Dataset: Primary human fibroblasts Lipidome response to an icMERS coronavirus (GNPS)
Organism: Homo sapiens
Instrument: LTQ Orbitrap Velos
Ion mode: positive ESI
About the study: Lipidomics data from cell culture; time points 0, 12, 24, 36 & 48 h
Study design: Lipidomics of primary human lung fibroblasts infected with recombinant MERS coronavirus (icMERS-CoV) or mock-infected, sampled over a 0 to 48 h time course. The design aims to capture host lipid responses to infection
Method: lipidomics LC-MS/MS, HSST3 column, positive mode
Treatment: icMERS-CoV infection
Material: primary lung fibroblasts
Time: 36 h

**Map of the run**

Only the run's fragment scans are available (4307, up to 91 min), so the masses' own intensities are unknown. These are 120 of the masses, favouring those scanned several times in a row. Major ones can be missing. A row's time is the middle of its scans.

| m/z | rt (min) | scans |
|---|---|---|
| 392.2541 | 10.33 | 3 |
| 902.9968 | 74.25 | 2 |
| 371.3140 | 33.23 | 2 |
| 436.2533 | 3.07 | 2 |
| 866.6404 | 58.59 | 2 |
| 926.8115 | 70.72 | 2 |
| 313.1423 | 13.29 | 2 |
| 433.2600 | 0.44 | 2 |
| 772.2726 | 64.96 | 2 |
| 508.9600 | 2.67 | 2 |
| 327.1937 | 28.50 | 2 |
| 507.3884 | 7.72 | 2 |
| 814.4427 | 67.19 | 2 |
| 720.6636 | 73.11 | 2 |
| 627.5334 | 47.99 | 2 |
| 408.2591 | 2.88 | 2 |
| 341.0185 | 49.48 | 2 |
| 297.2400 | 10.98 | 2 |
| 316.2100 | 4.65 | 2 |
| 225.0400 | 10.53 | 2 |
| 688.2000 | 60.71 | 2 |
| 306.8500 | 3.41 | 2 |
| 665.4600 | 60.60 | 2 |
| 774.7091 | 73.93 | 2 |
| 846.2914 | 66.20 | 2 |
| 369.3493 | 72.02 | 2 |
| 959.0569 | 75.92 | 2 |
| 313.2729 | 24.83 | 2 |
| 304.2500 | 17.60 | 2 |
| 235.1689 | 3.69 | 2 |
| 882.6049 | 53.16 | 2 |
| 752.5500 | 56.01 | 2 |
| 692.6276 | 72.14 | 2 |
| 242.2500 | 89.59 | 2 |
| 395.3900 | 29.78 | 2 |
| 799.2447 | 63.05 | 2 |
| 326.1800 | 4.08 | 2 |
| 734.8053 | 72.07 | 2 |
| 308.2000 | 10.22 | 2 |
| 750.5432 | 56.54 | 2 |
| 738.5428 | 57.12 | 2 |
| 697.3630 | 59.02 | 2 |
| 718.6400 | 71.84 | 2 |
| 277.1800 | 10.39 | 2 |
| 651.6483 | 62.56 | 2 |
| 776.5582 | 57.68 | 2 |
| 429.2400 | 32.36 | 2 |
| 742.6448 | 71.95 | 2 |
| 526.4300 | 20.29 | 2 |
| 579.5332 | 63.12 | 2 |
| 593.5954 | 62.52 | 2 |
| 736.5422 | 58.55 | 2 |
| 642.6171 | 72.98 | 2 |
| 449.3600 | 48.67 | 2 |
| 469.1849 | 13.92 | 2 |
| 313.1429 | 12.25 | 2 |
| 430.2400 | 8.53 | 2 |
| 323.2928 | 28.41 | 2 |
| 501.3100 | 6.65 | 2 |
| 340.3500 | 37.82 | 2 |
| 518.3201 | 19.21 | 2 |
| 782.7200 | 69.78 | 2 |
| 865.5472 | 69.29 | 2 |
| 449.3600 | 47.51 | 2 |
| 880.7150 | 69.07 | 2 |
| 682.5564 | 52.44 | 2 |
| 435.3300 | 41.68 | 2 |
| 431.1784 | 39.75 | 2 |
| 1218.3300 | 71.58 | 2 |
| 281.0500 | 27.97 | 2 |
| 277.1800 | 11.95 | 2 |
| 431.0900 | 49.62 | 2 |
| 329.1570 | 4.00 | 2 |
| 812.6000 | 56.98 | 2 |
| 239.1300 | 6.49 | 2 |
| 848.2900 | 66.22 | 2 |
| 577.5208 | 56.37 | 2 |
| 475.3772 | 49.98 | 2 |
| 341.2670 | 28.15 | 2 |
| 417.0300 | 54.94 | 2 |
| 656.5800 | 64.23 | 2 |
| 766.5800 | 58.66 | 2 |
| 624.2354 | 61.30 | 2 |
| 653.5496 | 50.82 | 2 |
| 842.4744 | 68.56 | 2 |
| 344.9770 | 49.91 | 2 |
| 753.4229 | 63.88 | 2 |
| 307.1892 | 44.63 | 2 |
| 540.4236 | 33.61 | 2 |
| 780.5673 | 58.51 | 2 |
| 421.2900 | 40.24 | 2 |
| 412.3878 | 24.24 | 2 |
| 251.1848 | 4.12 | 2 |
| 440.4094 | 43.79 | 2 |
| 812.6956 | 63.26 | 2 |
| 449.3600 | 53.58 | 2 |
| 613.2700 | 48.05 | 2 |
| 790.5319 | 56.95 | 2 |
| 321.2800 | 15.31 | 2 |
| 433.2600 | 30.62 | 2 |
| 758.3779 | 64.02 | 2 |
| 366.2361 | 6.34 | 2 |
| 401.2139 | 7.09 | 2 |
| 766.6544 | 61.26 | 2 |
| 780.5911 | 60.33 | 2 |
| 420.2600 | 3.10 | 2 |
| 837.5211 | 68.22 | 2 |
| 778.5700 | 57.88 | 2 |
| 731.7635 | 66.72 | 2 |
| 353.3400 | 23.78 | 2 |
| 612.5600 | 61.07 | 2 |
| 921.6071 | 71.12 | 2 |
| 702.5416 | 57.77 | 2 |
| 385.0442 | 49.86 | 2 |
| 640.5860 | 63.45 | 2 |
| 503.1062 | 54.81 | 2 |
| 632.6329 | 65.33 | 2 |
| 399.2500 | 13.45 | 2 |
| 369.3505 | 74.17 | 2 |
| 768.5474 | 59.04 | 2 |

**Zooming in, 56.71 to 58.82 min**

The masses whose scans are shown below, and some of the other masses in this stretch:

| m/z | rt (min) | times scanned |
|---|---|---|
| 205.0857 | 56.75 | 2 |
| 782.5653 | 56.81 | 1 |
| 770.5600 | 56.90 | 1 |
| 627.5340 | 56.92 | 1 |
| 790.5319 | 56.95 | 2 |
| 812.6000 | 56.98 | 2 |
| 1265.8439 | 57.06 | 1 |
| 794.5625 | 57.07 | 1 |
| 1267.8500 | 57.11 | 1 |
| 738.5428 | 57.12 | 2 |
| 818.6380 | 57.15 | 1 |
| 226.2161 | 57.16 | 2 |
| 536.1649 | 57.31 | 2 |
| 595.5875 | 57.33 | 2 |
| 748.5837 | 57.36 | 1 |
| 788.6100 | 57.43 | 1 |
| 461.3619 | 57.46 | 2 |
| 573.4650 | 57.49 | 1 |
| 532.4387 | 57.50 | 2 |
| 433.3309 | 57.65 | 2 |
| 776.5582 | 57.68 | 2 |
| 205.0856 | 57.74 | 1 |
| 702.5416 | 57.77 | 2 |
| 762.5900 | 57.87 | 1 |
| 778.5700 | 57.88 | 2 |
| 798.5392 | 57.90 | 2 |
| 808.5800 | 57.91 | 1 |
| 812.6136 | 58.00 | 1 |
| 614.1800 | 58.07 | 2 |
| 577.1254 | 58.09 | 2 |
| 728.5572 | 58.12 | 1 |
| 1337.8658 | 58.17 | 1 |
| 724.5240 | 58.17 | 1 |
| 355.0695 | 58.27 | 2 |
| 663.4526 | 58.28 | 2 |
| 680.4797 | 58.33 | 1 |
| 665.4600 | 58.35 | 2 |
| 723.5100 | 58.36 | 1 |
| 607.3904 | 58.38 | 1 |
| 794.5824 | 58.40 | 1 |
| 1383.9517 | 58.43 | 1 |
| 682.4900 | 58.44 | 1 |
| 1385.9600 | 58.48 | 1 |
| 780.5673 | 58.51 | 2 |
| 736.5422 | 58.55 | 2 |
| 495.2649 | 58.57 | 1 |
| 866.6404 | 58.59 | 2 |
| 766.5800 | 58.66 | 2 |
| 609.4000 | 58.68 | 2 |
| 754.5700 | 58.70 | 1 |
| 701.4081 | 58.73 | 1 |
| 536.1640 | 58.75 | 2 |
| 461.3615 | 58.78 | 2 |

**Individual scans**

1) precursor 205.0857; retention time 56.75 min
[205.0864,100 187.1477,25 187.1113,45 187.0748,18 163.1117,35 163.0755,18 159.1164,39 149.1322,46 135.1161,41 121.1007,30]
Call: Best ion formula, uncertain: C12H13O3+. This spectrum alone may not be enough to confirm it.

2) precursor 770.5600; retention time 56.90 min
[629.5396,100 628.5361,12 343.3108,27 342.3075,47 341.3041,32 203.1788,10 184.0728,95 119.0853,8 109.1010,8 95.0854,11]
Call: Precursor loses C2H8NO4P to 629.5396. Fragments with one fitting formula: 119.0853 C9H11+, 109.1010 C8H13+, 95.0854 C7H11+.

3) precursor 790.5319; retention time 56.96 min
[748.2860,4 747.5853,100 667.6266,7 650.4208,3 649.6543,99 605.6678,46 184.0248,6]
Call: Best ion formula, uncertain: C43H78NNaO8P+. A better scan would help confirm this. Some main peaks are unassigned, so the spectrum may be mixed.

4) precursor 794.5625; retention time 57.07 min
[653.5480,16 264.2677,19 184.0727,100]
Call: Ion formula C45H81NO8P+; adduct and structure open.
Fragment ions:
  184.0727 = C5H15NO4P+
  264.2677 = C18H34N+
  653.5480 = C43H73O4+ (C2H8NO4P lost)

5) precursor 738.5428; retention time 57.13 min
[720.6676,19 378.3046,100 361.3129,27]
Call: Ion formula C42H77NO7P+; adduct and structure open. Likely class: Glycerophospholipids. A better scan would help confirm this.

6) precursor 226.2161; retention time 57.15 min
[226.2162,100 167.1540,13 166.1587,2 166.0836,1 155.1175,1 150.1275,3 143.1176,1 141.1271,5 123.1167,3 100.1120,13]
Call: Best ion formula, uncertain: C14H28NO+. This spectrum alone may not be enough to confirm it.
Fragment ions:
  100.1120 = C6H14N+ (C8H14O lost)
  123.1167 = C9H15+ (C5H13NO lost)
  141.1271 = C9H17O+ (C5H11N lost)
  166.1587 = C11H20N+ (C3H8O lost)
  226.2162 = C14H28NO+ precursor

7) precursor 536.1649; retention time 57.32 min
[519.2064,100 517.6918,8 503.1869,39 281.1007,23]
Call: Likely siloxane background ion. A better scan would help confirm this.

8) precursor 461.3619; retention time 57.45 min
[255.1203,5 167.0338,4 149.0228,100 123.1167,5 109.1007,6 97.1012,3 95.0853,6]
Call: Likely formula C29H48O4 ([M+H]+, ion C29H49O4+).
Possible structures for C29H48O4 [M+H]+ (probability):
  1-O-decyl 2-O-undecyl benzene-1,2-dicarboxylate, CCCCCCCCCCCOC(=O)c1ccccc1C(=O)OCCCCCCCCCC 0.19
  2-henicosoxycarbonylbenzoic acid, CCCCCCCCCCCCCCCCCCCCCOC(=O)c1ccccc1C(=O)O 0.07
  1-O-decyl 2-O-(9-methyldecyl) benzene-1,2-dicarboxylate, CCCCCCCCCCOC(=O)c1ccccc1C(=O)OCCCCCCCCC(C)C 0.03
  something else 0.71
Fragment ions:
  95.0853 = C7H11+
  109.1007 = C8H13+
  123.1167 = C9H15+
  149.0228 = C8H5O3+

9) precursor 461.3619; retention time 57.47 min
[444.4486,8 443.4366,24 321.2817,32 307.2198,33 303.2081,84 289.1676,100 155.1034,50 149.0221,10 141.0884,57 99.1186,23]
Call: Ion formula C29H49O4+; adduct and structure open. A better scan would help confirm this. Some main peaks are unassigned, so the spectrum may be mixed.

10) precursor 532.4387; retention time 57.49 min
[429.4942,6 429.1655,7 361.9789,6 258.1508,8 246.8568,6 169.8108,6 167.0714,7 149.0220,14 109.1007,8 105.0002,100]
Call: Fragments with one fitting formula: 109.1007 C8H13+. Formula candidates: C30H62NO4S+, score 0.43.

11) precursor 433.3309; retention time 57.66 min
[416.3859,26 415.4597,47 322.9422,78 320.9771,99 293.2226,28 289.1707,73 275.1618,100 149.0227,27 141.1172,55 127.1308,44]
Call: Best ion formula, uncertain: C27H45O4+. Some main peaks are unassigned, so the spectrum may be mixed.

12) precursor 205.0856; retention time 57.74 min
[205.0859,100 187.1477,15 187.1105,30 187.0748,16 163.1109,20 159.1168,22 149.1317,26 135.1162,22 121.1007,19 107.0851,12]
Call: Best ion formula, uncertain: C12H13O3+.

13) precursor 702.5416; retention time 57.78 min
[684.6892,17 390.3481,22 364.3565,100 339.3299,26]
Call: Likely formula C39H76NO7P ([M+H]+, ion C39H77NO7P+). A better scan would help confirm this.
Fragment ions:
  364.3565 = C24H46NO+

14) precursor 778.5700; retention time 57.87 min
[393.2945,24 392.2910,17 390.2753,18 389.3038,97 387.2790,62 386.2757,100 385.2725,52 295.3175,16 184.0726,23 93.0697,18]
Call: Fragments with one fitting formula: 93.0697 C7H9+. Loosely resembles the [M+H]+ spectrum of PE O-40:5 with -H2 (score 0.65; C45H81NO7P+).

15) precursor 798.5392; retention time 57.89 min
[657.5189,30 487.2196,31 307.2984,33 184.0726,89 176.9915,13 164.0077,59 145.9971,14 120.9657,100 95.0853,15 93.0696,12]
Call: Ion formula C45H78NNaO7P+; adduct and structure open.
Fragment ions:
  93.0696 = C7H9+
  95.0853 = C7H11+
  145.9971 = C2H6NNaO3P+
  164.0077 = C2H8NNaO4P+
  176.9915 = C3H7NaO5P+
  487.2196 = C25H37NaO6P+
  657.5189 = C43H70NaO3+ (C2H8NO4P lost)

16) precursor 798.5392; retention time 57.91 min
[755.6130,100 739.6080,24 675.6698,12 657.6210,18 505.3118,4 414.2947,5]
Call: Ion formula C45H78NNaO7P+; adduct and structure open. A better scan would help confirm this. Some main peaks are unassigned, so the spectrum may be mixed.

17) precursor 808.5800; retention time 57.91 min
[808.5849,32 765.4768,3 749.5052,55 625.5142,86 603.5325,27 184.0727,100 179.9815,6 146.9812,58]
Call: Precursor loses C3H9N to 749.5052. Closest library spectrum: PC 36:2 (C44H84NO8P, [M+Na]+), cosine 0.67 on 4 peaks; too weak to name it.

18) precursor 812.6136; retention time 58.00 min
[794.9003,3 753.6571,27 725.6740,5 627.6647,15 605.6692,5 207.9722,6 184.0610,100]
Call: Likely the lipid PC 38:3 (C46H86NO8P, [M+H]+). A better scan would help confirm this.
Fragment ions:
  184.0610 = C8H10NO4+

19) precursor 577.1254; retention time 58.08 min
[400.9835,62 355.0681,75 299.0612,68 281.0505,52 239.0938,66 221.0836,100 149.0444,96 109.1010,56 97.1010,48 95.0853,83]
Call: Fragments with one fitting formula: 109.1010 C8H13+, 97.1010 C7H13+, 95.0853 C7H11+.

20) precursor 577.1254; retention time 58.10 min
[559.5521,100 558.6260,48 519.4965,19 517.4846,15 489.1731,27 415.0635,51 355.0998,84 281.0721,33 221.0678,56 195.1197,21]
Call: Likely siloxane background ion. A better scan would help confirm this.

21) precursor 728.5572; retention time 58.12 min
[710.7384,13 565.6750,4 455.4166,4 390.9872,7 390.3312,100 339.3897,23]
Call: Best ion formula, uncertain: C41H79NO7P+. A better scan would help confirm this.

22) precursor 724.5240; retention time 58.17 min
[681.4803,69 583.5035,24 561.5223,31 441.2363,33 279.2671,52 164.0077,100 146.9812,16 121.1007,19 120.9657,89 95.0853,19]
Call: Ion formula C39H76NNaO7P+; adduct and structure open. Likely class: Glycerophospholipids.
Fragment ions:
  95.0853 = C7H11+
  121.1007 = C9H13+
  146.9812 = C2H5NaO4P+
  164.0077 = C2H8NNaO4P+
  441.2363 = C21H39NaO6P+
  583.5035 = C37H68NaO3+ (C2H8NO4P lost)
  681.4803 = C37H71NaO7P+ (C2H5N lost)

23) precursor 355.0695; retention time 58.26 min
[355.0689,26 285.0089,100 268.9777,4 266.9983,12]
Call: Likely siloxane background ion.

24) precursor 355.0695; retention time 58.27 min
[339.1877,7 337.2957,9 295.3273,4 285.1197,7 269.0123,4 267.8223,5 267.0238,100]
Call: Likely siloxane background ion. A better scan would help confirm this.

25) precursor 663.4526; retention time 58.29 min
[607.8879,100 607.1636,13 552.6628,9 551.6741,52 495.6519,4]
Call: Ion formula C42H64O4P+; adduct and structure open. A better scan would help confirm this. Some main peaks are unassigned, so the spectrum may be mixed.

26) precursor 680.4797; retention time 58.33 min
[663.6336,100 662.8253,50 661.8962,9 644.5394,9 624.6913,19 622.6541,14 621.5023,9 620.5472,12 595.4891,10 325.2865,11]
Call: Best ion formula, uncertain: C42H67NO4P+. Another ion of the same compound would help confirm this. Some main peaks are unassigned, so the spectrum may be mixed.

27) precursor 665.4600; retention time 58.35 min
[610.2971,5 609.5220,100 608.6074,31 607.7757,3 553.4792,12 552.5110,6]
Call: Best ion formula, uncertain: C42H64O4P+. What was isolated is the M+2 isotope of that ion.

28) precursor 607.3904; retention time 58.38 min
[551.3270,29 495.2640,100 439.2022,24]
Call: Likely formula C38H55O4P ([M+H]+, ion C38H56O4P+). Likely class: Organic phosphoric acids and derivatives.
Possible structures for C38H55O4P [M+H]+ (probability):
  CC(C)(C)c1ccc(OP(=O)(Oc2ccc(C(C)(C)C)cc2C(C)(C)C)Oc2ccc(C(C)(C)C)cc2C(C)(C)C)cc1 (in silico) 0.16
  (2-tert-butylphenyl) bis(2,4-ditert-butylphenyl) phosphate, CC(C)(C)c1ccc(OP(=O)(Oc2ccccc2C(C)(C)C)Oc2ccc(C(C)(C)C)cc2C(C)(C)C)c(C(C)(C)C)c1 0.04
  something else 0.80
Fragment ions:
  439.2022 = C26H32O4P+ (C12H24 lost)
  495.2640 = C30H40O4P+ (C8H16 lost)
  551.3270 = C34H48O4P+ (C4H8 lost)

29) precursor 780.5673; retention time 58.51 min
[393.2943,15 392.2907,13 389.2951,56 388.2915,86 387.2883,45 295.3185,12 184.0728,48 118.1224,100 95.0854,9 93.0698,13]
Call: Fragments with one fitting formula: 118.1224 C6H16NO+, 95.0854 C7H11+, 93.0698 C7H9+.

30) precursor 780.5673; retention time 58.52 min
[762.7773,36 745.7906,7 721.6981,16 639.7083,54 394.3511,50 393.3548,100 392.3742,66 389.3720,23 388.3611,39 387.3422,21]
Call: Best ion formula, uncertain: C43H84KNO6P+. Another ion of the same compound would help confirm this.

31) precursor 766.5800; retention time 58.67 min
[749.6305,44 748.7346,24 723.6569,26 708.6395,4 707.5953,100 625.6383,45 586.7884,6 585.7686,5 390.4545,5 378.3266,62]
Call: Ion formula C44H81NO7P+; adduct and structure open. A better scan would help confirm this. Some main peaks are unassigned, so the spectrum may be mixed.

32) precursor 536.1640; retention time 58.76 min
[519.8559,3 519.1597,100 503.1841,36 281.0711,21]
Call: Likely siloxane background ion. A better scan would help confirm this.

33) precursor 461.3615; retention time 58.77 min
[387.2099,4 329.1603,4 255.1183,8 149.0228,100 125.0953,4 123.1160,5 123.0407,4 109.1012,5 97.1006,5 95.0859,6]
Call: Likely formula C29H48O4 ([M+H]+, ion C29H49O4+). Likely class: Benzene and substituted derivatives.
Possible structures for C29H48O4 [M+H]+ (probability):
  1-O-decyl 2-O-undecyl benzene-1,2-dicarboxylate, CCCCCCCCCCCOC(=O)c1ccccc1C(=O)OCCCCCCCCCC 0.11
  2-henicosoxycarbonylbenzoic acid, CCCCCCCCCCCCCCCCCCCCCOC(=O)c1ccccc1C(=O)O 0.03
  something else 0.86
Fragment ions:
  95.0859 = C7H11+
  97.1006 = C7H13+
  109.1012 = C8H13+
  123.1160 = C9H15+
  149.0228 = C8H5O3+

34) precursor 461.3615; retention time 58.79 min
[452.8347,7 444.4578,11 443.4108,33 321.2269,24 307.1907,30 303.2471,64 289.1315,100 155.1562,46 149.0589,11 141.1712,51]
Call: Best ion formula, uncertain: C29H49O4+. A better scan would help confirm this. Some main peaks are unassigned, so the spectrum may be mixed.

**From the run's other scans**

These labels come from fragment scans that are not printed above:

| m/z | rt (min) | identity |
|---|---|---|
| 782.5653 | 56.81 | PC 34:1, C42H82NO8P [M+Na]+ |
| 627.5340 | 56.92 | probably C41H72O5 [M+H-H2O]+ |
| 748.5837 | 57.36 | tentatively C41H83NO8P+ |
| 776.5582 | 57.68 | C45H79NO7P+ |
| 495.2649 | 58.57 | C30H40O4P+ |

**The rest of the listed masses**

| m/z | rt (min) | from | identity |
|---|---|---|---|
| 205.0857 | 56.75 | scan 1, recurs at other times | tentatively C12H13O3+ (perhaps background, or a peak's tail) |
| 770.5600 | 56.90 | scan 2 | unassigned |
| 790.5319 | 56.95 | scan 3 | tentatively C43H78NNaO8P+ (the spectrum may be mixed) |
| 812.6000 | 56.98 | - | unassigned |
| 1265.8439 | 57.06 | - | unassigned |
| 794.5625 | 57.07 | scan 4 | C45H81NO8P+ |
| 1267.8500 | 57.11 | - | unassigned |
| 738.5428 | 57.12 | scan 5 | probably C42H77NO7P+ |
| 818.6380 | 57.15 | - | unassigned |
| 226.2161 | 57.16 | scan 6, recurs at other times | tentatively C14H28NO+ (perhaps background, or a peak's tail) |
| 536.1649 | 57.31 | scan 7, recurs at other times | probably a siloxane background ion (perhaps background, or a peak's tail) |
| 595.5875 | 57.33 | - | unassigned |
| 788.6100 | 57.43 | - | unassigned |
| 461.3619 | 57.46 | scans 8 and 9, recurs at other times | probably C29H48O4 [M+H]+ (perhaps background, or a peak's tail) |
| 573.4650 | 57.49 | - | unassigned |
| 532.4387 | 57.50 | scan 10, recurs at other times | unassigned (perhaps background, or a peak's tail) |
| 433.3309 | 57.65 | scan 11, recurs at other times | tentatively C27H45O4+ (the spectrum may be mixed) (perhaps background, or a peak's tail) |
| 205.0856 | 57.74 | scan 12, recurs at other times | tentatively C12H13O3+ (perhaps background, or a peak's tail) |
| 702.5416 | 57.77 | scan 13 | probably C39H76NO7P [M+H]+ |
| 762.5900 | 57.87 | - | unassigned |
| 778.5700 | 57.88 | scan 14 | unassigned |
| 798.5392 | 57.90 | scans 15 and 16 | C45H78NNaO7P+ |
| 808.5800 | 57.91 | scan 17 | unassigned |
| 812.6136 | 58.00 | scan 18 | likely PC 38:3, C46H86NO8P [M+H]+ |
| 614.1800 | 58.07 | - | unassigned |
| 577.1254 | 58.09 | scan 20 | probably a siloxane background ion |
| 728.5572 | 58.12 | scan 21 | tentatively C41H79NO7P+ |
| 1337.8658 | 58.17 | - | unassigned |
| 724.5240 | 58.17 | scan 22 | C39H76NNaO7P+ |
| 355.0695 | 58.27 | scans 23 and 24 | probably a siloxane background ion |
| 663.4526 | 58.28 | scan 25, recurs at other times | probably C42H64O4P+ (the spectrum may be mixed) (perhaps background, or a peak's tail) |
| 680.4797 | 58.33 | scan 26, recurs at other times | tentatively C42H67NO4P+ (the spectrum may be mixed) (perhaps background, or a peak's tail) |
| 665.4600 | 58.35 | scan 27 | perhaps an isotope peak of C42H64O4P+ |
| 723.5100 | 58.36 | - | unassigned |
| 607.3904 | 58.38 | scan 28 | probably C38H55O4P [M+H]+ |
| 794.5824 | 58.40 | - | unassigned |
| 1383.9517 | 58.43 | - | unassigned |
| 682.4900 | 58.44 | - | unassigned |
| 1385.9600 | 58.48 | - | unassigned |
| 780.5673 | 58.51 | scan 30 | tentatively C43H84KNO6P+ |
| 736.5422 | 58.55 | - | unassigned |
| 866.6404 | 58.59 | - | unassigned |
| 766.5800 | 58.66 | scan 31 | probably C44H81NO7P+ (the spectrum may be mixed) |
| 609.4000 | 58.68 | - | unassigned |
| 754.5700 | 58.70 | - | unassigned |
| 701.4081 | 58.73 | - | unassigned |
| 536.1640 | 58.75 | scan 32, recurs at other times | probably a siloxane background ion (perhaps background, or a peak's tail) |
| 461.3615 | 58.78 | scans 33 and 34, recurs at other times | probably C29H48O4 [M+H]+ (perhaps background, or a peak's tail) |